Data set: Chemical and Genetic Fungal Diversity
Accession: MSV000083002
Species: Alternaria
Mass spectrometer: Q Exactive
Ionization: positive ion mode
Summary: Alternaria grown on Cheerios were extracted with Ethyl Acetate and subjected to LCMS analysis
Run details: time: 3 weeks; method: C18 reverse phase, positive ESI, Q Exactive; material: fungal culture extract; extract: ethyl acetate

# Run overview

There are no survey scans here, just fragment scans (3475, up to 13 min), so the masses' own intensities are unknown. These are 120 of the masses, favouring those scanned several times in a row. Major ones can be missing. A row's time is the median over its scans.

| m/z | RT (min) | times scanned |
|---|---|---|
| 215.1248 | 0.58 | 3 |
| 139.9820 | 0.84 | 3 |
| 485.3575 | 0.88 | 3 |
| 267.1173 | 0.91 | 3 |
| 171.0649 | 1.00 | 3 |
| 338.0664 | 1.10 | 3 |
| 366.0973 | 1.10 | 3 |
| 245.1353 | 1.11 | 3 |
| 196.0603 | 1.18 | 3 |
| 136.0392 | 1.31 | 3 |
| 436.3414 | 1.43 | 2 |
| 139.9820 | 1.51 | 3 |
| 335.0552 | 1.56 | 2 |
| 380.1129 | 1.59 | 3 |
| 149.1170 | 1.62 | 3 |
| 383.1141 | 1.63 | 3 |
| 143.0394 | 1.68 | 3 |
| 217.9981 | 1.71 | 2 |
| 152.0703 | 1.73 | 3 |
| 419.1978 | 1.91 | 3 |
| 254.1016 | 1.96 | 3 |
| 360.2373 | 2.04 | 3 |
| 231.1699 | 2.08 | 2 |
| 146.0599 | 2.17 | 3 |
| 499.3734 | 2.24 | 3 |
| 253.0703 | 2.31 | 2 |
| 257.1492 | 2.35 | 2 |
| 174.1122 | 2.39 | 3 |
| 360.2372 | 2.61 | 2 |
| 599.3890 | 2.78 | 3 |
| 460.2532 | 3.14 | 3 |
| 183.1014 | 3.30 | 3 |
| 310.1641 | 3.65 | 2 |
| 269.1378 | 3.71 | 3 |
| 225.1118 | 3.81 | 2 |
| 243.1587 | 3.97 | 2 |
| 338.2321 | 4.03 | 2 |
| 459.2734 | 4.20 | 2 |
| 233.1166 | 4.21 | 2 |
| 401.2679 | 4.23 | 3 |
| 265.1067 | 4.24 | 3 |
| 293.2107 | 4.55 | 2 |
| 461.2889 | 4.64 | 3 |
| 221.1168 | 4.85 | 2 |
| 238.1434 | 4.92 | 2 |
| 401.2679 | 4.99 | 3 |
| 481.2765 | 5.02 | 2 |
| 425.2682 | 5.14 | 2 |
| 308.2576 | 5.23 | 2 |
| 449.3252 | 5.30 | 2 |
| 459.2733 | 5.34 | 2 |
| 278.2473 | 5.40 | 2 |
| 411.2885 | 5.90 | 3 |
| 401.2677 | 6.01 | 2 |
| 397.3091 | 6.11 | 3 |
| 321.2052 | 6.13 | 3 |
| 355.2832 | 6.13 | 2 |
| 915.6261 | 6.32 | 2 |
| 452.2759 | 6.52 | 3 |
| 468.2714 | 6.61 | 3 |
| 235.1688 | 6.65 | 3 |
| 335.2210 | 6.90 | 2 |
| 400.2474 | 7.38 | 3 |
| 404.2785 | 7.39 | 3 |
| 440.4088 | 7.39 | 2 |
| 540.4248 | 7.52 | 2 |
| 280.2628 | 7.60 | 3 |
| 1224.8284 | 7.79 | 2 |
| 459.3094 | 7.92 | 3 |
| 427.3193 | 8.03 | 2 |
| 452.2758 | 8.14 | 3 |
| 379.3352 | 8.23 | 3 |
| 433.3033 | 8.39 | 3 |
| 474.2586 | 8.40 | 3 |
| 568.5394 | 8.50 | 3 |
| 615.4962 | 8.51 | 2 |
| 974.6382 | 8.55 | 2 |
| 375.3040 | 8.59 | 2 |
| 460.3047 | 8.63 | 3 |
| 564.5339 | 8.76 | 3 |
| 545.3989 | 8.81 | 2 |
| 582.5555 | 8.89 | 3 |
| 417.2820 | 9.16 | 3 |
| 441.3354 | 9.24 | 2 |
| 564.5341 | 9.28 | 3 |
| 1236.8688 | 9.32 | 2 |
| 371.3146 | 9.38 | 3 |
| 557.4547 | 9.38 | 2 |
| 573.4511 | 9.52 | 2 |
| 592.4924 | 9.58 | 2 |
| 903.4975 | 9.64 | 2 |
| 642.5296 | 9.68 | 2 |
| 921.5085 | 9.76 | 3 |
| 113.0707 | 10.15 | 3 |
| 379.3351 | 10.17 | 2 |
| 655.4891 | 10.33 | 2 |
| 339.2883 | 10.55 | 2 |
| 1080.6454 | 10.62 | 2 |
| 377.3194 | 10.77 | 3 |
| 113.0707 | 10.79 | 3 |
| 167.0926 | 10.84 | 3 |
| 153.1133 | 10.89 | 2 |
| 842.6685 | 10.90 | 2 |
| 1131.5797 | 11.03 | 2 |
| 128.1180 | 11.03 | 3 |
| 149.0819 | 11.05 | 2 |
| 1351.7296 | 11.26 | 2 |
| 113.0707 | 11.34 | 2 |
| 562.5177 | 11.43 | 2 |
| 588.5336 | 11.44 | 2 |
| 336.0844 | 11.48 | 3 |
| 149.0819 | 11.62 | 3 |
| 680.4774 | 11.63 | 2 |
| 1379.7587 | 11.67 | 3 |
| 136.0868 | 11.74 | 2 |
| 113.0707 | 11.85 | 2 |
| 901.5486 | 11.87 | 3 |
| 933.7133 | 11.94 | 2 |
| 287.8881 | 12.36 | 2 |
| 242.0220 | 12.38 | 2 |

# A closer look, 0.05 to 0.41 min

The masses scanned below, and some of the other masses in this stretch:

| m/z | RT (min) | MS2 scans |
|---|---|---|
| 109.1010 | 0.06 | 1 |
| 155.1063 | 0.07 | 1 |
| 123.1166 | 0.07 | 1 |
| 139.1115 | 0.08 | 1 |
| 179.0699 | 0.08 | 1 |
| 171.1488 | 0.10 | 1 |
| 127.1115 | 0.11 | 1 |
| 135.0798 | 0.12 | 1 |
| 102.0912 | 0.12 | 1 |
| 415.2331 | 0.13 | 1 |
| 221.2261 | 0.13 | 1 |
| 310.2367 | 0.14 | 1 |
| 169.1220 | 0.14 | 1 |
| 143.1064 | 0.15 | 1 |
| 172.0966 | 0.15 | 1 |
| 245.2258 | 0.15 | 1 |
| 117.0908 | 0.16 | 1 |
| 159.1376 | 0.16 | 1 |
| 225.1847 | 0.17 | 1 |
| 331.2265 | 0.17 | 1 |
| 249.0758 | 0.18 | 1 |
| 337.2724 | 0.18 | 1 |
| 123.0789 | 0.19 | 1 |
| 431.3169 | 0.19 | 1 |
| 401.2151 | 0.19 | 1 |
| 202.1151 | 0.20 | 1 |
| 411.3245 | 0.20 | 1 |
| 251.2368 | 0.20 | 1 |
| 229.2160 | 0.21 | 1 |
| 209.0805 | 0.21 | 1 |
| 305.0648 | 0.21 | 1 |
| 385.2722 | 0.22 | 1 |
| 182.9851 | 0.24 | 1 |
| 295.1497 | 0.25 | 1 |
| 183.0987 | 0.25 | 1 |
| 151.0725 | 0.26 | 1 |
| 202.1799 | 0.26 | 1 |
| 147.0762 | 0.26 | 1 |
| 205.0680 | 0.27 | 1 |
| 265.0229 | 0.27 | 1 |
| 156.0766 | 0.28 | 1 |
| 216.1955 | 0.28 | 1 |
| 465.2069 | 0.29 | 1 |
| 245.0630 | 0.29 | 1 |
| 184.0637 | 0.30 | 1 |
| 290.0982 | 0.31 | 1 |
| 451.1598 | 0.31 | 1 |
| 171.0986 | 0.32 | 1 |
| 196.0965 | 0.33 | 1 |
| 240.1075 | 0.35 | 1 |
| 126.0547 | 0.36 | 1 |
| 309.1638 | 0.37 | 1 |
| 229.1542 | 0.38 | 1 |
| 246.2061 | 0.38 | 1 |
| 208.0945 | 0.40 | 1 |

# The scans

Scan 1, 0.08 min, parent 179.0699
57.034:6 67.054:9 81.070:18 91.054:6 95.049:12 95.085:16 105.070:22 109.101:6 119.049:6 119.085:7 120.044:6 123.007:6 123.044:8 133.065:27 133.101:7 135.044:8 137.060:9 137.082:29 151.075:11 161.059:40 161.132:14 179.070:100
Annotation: Ion C10H11O3+, likely [M+H]+ of C10H10O3; structure open. Estimated probability 0.86.
Fragment ions:
  57.034: C3H5O+
  67.054: C5H7+
  81.070: C6H9+
  91.054: C7H7+
  95.049: C6H7O+
  95.085: C7H11+
  105.070: C8H9+
  119.049: C8H7O+
  123.044: C7H7O2+
  133.065: C9H9O+
  135.044: C8H7O2+
  137.060: C8H9O2+
  151.075: C9H11O2+
  161.059: C10H9O2+
  179.070: C10H11O3+ (precursor)

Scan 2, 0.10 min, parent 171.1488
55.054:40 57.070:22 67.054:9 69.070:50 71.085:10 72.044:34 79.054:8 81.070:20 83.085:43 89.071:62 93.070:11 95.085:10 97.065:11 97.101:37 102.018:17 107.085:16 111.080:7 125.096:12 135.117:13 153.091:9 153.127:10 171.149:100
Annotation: Ion C9H19N2O+, likely [M+H]+ of C9H18N2O; structure open. This scan alone may not settle the call. Estimated probability 0.86.
Fragment ions:
  55.054: C4H7+
  57.070: C4H9+
  67.054: C5H7+
  69.070: C5H9+
  71.085: C5H11+
  72.044: C3H6NO+
  79.054: C6H7+
  81.070: C6H9+
  83.085: C6H11+
  89.071: C3H9N2O+
  93.070: C7H9+
  95.085: C7H11+
  97.065: C6H9O+
  97.101: C7H13+
  107.085: C8H11+
  111.080: C7H11O+
  125.096: C8H13O+
  171.149: C9H19N2O+ (precursor)
Chance of each structure for C9H18N2O [M+H]+:
  3-Cyclohexyl-1,1-dimethylurea, CN(C)C(=O)NC1CCCCC1, p=0.36
  other, p=0.64

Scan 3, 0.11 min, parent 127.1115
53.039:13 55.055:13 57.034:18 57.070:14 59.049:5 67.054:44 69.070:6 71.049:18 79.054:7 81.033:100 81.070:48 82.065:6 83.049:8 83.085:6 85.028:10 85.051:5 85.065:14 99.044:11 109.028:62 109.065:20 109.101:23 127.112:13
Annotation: Ion C8H15O+, likely [M+H]+ of C8H14O; structure open. Estimated probability 0.98.
Fragment ions:
  53.039: C4H5+
  55.055: C4H7+
  57.034: C3H5O+
  57.070: C4H9+
  59.049: C3H7O+
  67.054: C5H7+
  69.070: C5H9+
  71.049: C4H7O+
  79.054: C6H7+
  81.070: C6H9+
  83.049: C5H7O+
  83.085: C6H11+
  85.065: C5H9O+
  109.101: C8H13+
  127.112: C8H15O+ (precursor)

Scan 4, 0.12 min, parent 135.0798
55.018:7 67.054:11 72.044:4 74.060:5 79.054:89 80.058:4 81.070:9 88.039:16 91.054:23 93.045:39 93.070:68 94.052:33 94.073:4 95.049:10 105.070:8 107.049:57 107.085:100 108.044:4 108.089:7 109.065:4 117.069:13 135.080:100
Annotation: Composition C9H11O+; not identified further. This scan alone may not settle the call. Estimated probability 0.95.
Fragment ions:
  55.018: C3H3O+
  67.054: C5H7+
  79.054: C6H7+
  81.070: C6H9+
  91.054: C7H7+
  93.070: C7H9+
  95.049: C6H7O+
  105.070: C8H9+
  107.049: C7H7O+
  107.085: C8H11+
  109.065: C7H9O+
  117.069: C9H9+
  135.080: C9H11O+ (precursor)

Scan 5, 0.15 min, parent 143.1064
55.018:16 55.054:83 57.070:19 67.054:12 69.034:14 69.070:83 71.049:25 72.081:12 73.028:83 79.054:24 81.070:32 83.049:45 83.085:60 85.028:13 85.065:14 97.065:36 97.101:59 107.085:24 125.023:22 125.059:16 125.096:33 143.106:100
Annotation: Losses from the precursor: H2O to 125.096, CH2O2 to 97.101, C2H6O to 97.065, C2H4O2 to 83.085. By mass alone: 125.096 C8H13O+, 97.101 C7H13+, 97.065 C6H9O+, 85.065 C5H9O+, 85.028 C4H5O2+, 83.085 C6H11+, 83.049 C5H7O+, 81.070 C6H9+, 73.028 C3H5O2+, 72.081 C4H10N+, 71.049 C4H7O+, 69.070 C5H9+, 69.034 C4H5O+, 67.054 C5H7+, 57.070 C4H9+, 55.054 C4H7+, 55.018 C3H3O+. No formula scored well. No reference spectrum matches.

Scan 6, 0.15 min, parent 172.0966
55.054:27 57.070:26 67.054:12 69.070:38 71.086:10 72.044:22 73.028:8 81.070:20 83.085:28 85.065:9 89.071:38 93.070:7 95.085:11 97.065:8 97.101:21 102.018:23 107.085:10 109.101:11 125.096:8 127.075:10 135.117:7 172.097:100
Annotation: Ion C8H14NO3+, likely [M+H]+ of C8H13NO3; structure open. Estimated probability 0.83.
Fragment ions:
  55.054: C4H7+
  57.070: C4H9+
  67.054: C5H7+
  69.070: C5H9+
  71.086: C5H11+
  72.044: C3H6NO+
  73.028: C3H5O2+
  81.070: C6H9+
  83.085: C6H11+
  85.065: C5H9O+
  93.070: C7H9+
  95.085: C7H11+
  97.065: C6H9O+
  97.101: C7H13+
  102.018: C3H4NO3+
  127.075: C7H11O2+
  172.097: C8H14NO3+ (precursor)

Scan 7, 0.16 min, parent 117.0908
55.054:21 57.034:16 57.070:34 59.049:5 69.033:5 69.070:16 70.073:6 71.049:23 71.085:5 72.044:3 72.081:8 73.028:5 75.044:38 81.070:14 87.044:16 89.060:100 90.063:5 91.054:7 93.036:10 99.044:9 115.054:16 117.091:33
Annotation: Ion C6H13O2+, likely [M+H]+ of C6H12O2; structure open. Estimated probability 0.97.
Fragment ions:
  55.054: C4H7+
  57.034: C3H5O+
  57.070: C4H9+
  59.049: C3H7O+
  69.033: C4H5O+
  69.070: C5H9+
  71.049: C4H7O+
  71.085: C5H11+
  73.028: C3H5O2+
  75.044: C3H7O2+
  81.070: C6H9+
  87.044: C4H7O2+
  89.060: C4H9O2+
  117.091: C6H13O2+ (precursor)
Chance of each structure for C6H12O2 [M+H]+:
  hexanoate, CCCCCC(=O)O, p=0.36
  2-Methylvaleric Acid, CCCC(C)C(=O)O, p=0.11
  4-Methylvaleric acid, CC(C)CCC(=O)O, p=0.05
  2-ethylbutyric acid, CCC(CC)C(=O)O, p=0.04
  other, p=0.44

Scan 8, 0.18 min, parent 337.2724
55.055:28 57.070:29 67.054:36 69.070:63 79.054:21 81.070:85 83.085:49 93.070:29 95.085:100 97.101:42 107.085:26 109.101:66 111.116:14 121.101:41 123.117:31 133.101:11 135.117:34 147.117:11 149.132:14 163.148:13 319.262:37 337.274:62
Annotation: A weak lead: MG 18:2, C21H38O4, [M+H-H2O]+. Estimated probability 0.69.
Fragment ions:
  55.055: C4H7+
  57.070: C4H9+
  67.054: C5H7+
  69.070: C5H9+
  79.054: C6H7+
  81.070: C6H9+
  83.085: C6H11+
  93.070: C7H9+
  95.085: C7H11+
  97.101: C7H13+
  107.085: C8H11+
  109.101: C8H13+
  111.116: C8H15+
  123.117: C9H15+
  133.101: C10H13+
  135.117: C10H15+
  147.117: C11H15+
  149.132: C11H17+
  163.148: C12H19+
  319.262: C21H35O2+
  337.274: C21H37O3+ (precursor)

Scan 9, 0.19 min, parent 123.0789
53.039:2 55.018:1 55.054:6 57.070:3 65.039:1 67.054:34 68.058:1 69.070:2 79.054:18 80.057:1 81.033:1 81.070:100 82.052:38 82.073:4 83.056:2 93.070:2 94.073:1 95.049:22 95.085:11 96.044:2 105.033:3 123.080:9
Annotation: By mass alone: 95.085 C7H11+, 95.049 C6H7O+, 81.070 C6H9+, 79.054 C6H7+, 67.054 C5H7+, 55.054 C4H7+. No formula scored well. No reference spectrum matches.

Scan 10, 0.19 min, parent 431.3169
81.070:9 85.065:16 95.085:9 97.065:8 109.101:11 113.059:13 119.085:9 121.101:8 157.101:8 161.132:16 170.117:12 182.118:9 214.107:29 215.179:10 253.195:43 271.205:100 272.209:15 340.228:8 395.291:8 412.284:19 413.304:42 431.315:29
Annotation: By mass alone: 170.117 C9H16NO2+, 161.132 C12H17+, 157.101 C12H13+, 119.085 C9H11+, 113.059 C6H9O2+, 109.101 C8H13+, 97.065 C6H9O+, 95.085 C7H11+, 85.065 C5H9O+, 81.070 C6H9+. No formula scored well. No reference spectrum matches.

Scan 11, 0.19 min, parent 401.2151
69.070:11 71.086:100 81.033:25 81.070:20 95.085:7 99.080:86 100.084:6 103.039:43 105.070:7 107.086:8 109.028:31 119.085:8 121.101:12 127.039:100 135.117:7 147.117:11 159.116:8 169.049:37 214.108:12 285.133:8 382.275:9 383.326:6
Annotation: Ion formula probably C20H33O8+. This scan alone may not settle the call. Estimated probability 0.74.
Fragment ions:
  69.070: C5H9+
  71.086: C5H11+
  81.033: C5H5O+
  81.070: C6H9+
  95.085: C7H11+
  99.080: C6H11O+
  103.039: C4H7O3+
  105.070: C8H9+
  107.086: C8H11+
  109.028: C6H5O2+
  119.085: C9H11+
  127.039: C6H7O3+
  135.117: C10H15+
  147.117: C11H15+
  159.116: C12H15+
  169.049: C8H9O4+
  285.133: C14H21O6+

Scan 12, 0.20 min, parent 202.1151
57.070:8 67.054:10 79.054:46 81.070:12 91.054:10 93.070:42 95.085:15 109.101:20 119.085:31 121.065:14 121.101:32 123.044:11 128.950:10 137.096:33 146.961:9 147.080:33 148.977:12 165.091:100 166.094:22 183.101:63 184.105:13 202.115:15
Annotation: Ion C10H17O4+, likely [M+H]+ of C10H16O4; structure open. What was isolated is the M+1 isotope of that ion. Estimated probability 0.86.

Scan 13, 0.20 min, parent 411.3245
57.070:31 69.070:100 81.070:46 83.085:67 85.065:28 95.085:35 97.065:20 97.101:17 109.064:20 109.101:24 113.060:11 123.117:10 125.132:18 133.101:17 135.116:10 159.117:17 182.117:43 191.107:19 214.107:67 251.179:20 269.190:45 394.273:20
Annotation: By mass alone: 135.116 C10H15+, 133.101 C10H13+, 125.132 C9H17+, 123.117 C9H15+, 113.060 C6H9O2+, 109.101 C8H13+, 109.064 C7H9O+, 97.101 C7H13+, 97.065 C6H9O+, 95.085 C7H11+, 85.065 C5H9O+, 83.085 C6H11+, 81.070 C6H9+, 69.070 C5H9+, 57.070 C4H9+. No formula scored well. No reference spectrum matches.

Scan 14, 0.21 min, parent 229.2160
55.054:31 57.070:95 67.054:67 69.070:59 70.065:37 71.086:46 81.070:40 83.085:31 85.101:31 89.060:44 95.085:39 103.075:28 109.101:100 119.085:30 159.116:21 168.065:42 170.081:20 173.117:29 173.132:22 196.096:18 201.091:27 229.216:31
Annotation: By mass alone: 103.075 C5H11O2+, 89.060 C4H9O2+, 85.101 C6H13+, 83.085 C6H11+, 71.086 C5H11+, 69.070 C5H9+, 57.070 C4H9+, 55.054 C4H7+. No formula scored well. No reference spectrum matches.

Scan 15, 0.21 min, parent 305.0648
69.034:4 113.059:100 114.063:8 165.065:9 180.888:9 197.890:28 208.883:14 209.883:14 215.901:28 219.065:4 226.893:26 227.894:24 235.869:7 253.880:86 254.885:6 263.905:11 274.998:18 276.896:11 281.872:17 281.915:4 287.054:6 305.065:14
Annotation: Likely inorganic or metal-containing ion. Estimated probability 0.80.

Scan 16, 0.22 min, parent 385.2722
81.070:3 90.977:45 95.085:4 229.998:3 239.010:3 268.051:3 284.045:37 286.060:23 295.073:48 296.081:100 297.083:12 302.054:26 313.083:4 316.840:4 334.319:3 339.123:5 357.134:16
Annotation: Ion formula probably C25H37O3+. This scan alone may not settle the call. Much of the strong signal is not assigned to this ion.

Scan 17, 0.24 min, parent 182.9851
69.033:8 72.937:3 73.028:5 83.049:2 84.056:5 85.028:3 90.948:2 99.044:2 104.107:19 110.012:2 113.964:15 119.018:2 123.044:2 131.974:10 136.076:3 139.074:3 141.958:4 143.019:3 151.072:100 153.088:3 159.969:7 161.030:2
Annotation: Probably not a sample metabolite as such: iron adduct ion, FeC5H7N2O2+. This scan alone may not settle the call. Estimated probability 0.83.

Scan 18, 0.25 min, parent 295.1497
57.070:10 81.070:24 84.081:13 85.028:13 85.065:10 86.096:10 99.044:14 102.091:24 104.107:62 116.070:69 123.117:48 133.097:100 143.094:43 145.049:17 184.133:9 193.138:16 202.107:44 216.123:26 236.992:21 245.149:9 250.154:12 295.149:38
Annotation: Ion C11H23N2O7+, likely [M+H]+ of C11H22N2O7; structure open. This scan alone may not settle the call. Estimated probability 0.74.
Fragment ions:
  57.070: C4H9+
  81.070: C6H9+
  84.081: C5H10N+
  85.028: C4H5O2+
  85.065: C5H9O+
  86.096: C5H12N+
  99.044: C5H7O2+
  102.091: C5H12NO+
  104.107: C5H14NO+
  116.070: C5H10NO2+
  123.117: C9H15+
  133.097: C5H13N2O2+
  145.049: C6H9O4+
  184.133: C10H18NO2+
  202.107: C9H16NO4+
  216.123: C10H18NO4+
  295.149: C11H23N2O7+ (precursor)

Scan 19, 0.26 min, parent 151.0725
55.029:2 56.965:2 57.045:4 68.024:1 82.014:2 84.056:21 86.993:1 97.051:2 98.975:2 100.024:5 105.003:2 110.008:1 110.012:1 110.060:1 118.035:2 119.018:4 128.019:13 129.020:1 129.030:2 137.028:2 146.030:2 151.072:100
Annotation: By mass alone: 110.060 C6H8NO+, 97.051 C3H5N4+, 84.056 C3H6N3+, 68.024 C2H2N3+, 57.045 C2H5N2+. No formula scored well. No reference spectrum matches.

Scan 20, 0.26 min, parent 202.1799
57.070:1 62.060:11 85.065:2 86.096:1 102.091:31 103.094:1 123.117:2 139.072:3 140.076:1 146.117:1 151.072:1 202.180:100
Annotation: [M+H]+ of C11H23NO2, probably 4-Hydroxy-1-(2-hydroxyethyl)-2,2,6,6-tetramethylpiperidine, CC1(C)CC(O)CC(C)(C)N1CCO. Estimated probability 0.78. Likely class: Piperidines.
Fragment ions:
  62.060: C2H8NO+
  85.065: C5H9O+
  102.091: C5H12NO+
  123.117: C9H15+
  146.117: C7H16NO2+
  202.180: C11H24NO2+ (precursor)
Chance of each structure for C11H23NO2 [M+H]+:
  4-Hydroxy-1-(2-hydroxyethyl)-2,2,6,6-tetramethylpiperidine, CC1(C)CC(O)CC(C)(C)N1CCO, p=0.78
  1-(2-hydroxyethyl)-2,2,5,6-tetramethylpiperidin-4-ol, CC1C(O)CC(C)(C)N(CCO)C1C, p=0.04
  1-(2-hydroxyethyl)-2,2,5,5-tetramethylpiperidin-4-ol, CC1(C)CN(CCO)C(C)(C)CC1O, p=0.04
  other, p=0.14

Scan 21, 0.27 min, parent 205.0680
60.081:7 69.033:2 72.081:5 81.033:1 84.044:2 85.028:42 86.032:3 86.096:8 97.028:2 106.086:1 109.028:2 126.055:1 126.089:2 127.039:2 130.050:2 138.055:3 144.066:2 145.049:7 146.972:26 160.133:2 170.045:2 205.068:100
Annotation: By mass alone: 138.055 C7H8NO2+. No formula scored well. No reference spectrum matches.

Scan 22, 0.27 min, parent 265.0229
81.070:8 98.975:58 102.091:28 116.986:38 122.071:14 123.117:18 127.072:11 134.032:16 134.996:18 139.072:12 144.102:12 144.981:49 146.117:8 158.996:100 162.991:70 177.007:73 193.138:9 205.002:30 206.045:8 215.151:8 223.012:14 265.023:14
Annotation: Probably not a sample metabolite as such: calcium adduct ion, CaC7H13O8+. Estimated probability 0.92.

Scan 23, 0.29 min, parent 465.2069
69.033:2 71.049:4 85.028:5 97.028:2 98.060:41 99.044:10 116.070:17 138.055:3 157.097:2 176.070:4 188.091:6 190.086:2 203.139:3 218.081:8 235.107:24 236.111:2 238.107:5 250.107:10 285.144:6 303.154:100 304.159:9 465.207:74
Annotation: Tentatively COC1=C(NC(CCC(N)=O)COC2OC(CO)C(O)C(O)C2O)CC(O)(CO)CC1=O or a related isomer (C19H32N2O11, [M+H]+). Estimated probability 0.52.
Fragment ions:
  85.028: C4H5O2+
  98.060: C5H8NO+
  99.044: C5H7O2+
  116.070: C5H10NO2+
  176.070: C10H10NO2+
  188.091: C8H14NO4+
  218.081: C12H12NO3+
  235.107: C12H15N2O3+
  238.107: C12H16NO4+
  250.107: C13H16NO4+
  285.144: C13H21N2O5+
  303.154: C13H23N2O6+
  465.207: C19H33N2O11+ (precursor)
Chance of each structure for C19H32N2O11 [M+H]+:
  COC1=C(NC(CCC(N)=O)COC2OC(CO)C(O)C(O)C2O)CC(O)(CO)CC1=O, p=0.26
  COC1=C(NC(CCC(N)=O)COC2C(CO)OC(O)C(O)C2O)CC(O)(CO)CC1=O, p=0.13
  other, p=0.61

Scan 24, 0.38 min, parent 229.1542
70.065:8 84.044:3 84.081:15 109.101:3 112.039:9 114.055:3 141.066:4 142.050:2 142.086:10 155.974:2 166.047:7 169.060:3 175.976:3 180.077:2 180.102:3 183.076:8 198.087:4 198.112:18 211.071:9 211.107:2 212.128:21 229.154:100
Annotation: Composition C11H21N2O3+; not identified further. Estimated probability 0.97.
Fragment ions:
  70.065: C4H8N+
  84.044: C4H6NO+
  84.081: C5H10N+
  109.101: C8H13+
  112.039: C5H6NO2+
  114.055: C5H8NO2+
  141.066: C6H9N2O2+
  142.050: C6H8NO3+
  142.086: C7H12NO2+
  180.102: C10H14NO2+
  198.112: C10H16NO3+
  212.128: C11H18NO3+
  229.154: C11H21N2O3+ (precursor)

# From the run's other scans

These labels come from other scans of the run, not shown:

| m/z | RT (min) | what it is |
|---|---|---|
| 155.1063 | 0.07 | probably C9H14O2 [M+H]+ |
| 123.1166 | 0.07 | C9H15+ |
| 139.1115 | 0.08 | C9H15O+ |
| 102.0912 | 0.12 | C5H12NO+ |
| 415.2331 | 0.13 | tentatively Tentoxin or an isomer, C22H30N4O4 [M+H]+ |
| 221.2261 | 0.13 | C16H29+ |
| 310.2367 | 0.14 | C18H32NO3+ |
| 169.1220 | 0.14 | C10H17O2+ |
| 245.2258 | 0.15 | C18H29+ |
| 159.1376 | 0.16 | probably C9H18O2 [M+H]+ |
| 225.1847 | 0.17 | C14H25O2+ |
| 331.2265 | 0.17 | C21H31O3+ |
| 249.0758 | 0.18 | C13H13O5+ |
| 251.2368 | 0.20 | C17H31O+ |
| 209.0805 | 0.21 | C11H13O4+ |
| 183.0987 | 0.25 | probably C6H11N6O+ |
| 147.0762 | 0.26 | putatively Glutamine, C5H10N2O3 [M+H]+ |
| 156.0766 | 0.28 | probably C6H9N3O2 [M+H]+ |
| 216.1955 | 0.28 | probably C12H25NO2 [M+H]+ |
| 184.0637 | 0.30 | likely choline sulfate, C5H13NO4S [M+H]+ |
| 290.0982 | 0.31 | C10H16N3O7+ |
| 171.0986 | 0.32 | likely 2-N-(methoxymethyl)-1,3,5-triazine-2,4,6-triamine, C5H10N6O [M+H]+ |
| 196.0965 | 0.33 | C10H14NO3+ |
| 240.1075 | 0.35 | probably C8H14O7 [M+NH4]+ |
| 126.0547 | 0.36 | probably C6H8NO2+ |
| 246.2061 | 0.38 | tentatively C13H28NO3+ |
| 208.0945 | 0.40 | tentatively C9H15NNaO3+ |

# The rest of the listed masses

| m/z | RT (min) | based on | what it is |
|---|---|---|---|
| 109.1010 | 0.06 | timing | probably [M+H-H2O]+ of the molecule that gives 127.1115 (C8H14O) |
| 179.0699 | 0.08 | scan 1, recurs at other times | probably C10H10O3 [M+H]+ (perhaps background, or a peak's tail) |
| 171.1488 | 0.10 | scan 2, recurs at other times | probably C9H18N2O [M+H]+ (perhaps background, or a peak's tail) |
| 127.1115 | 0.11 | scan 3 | probably C8H14O [M+H]+ |
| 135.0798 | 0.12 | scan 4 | probably C9H11O+ |
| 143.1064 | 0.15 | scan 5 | unassigned |
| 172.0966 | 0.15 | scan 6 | probably C8H13NO3 [M+H]+ |
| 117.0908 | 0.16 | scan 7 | probably C6H12O2 [M+H]+ |
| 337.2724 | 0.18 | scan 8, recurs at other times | tentatively MG 18:2, C21H38O4 [M+H-H2O]+ (perhaps background, or a peak's tail) |
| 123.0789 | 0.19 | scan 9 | unassigned |
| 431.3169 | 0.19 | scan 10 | unassigned |
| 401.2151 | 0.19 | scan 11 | tentatively C20H33O8+ |
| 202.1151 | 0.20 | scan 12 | perhaps an isotope peak of C10H17O4+ |
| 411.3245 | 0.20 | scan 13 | unassigned |
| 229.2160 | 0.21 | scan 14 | unassigned |
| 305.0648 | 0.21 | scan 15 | probably an inorganic or metal-containing ion |
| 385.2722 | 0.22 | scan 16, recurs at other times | tentatively C25H37O3+ (the spectrum may be mixed) (perhaps background, or a peak's tail) |
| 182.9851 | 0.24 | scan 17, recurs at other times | probably an iron adduct ion (perhaps background, or a peak's tail) |
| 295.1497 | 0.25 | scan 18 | probably C11H22N2O7 [M+H]+ |
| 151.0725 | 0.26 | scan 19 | unassigned |
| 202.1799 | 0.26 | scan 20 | likely 4-Hydroxy-1-(2-hydroxyethyl)-2,2,6,6-tetramethylpiperidine, C11H23NO2 [M+H]+, usually a lab contaminant |
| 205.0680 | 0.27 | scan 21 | unassigned |
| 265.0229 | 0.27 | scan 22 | probably a calcium adduct ion |
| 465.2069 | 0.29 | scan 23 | tentatively COC1=C(NC(CCC(N)=O)COC2OC(CO)C(O)C(O)C2O)CC(O)(CO)CC1=O or an isomer, C19H32N2O11 [M+H]+ |
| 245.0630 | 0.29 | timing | probably [M+Na]+ of the molecule that gives 240.1075 (C8H14O7) |
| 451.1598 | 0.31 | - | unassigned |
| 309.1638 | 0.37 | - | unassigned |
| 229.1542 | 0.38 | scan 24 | C11H21N2O3+ |

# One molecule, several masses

- At 0.11 min, 2 masses probably come from one molecule, C8H14O: 127.1115 [M+H]+ and 109.1010 [M+H-H2O]+.
- At 0.35 min, 2 masses probably come from one molecule, C8H14O7: 240.1075 [M+NH4]+ and 245.0630 [M+Na]+.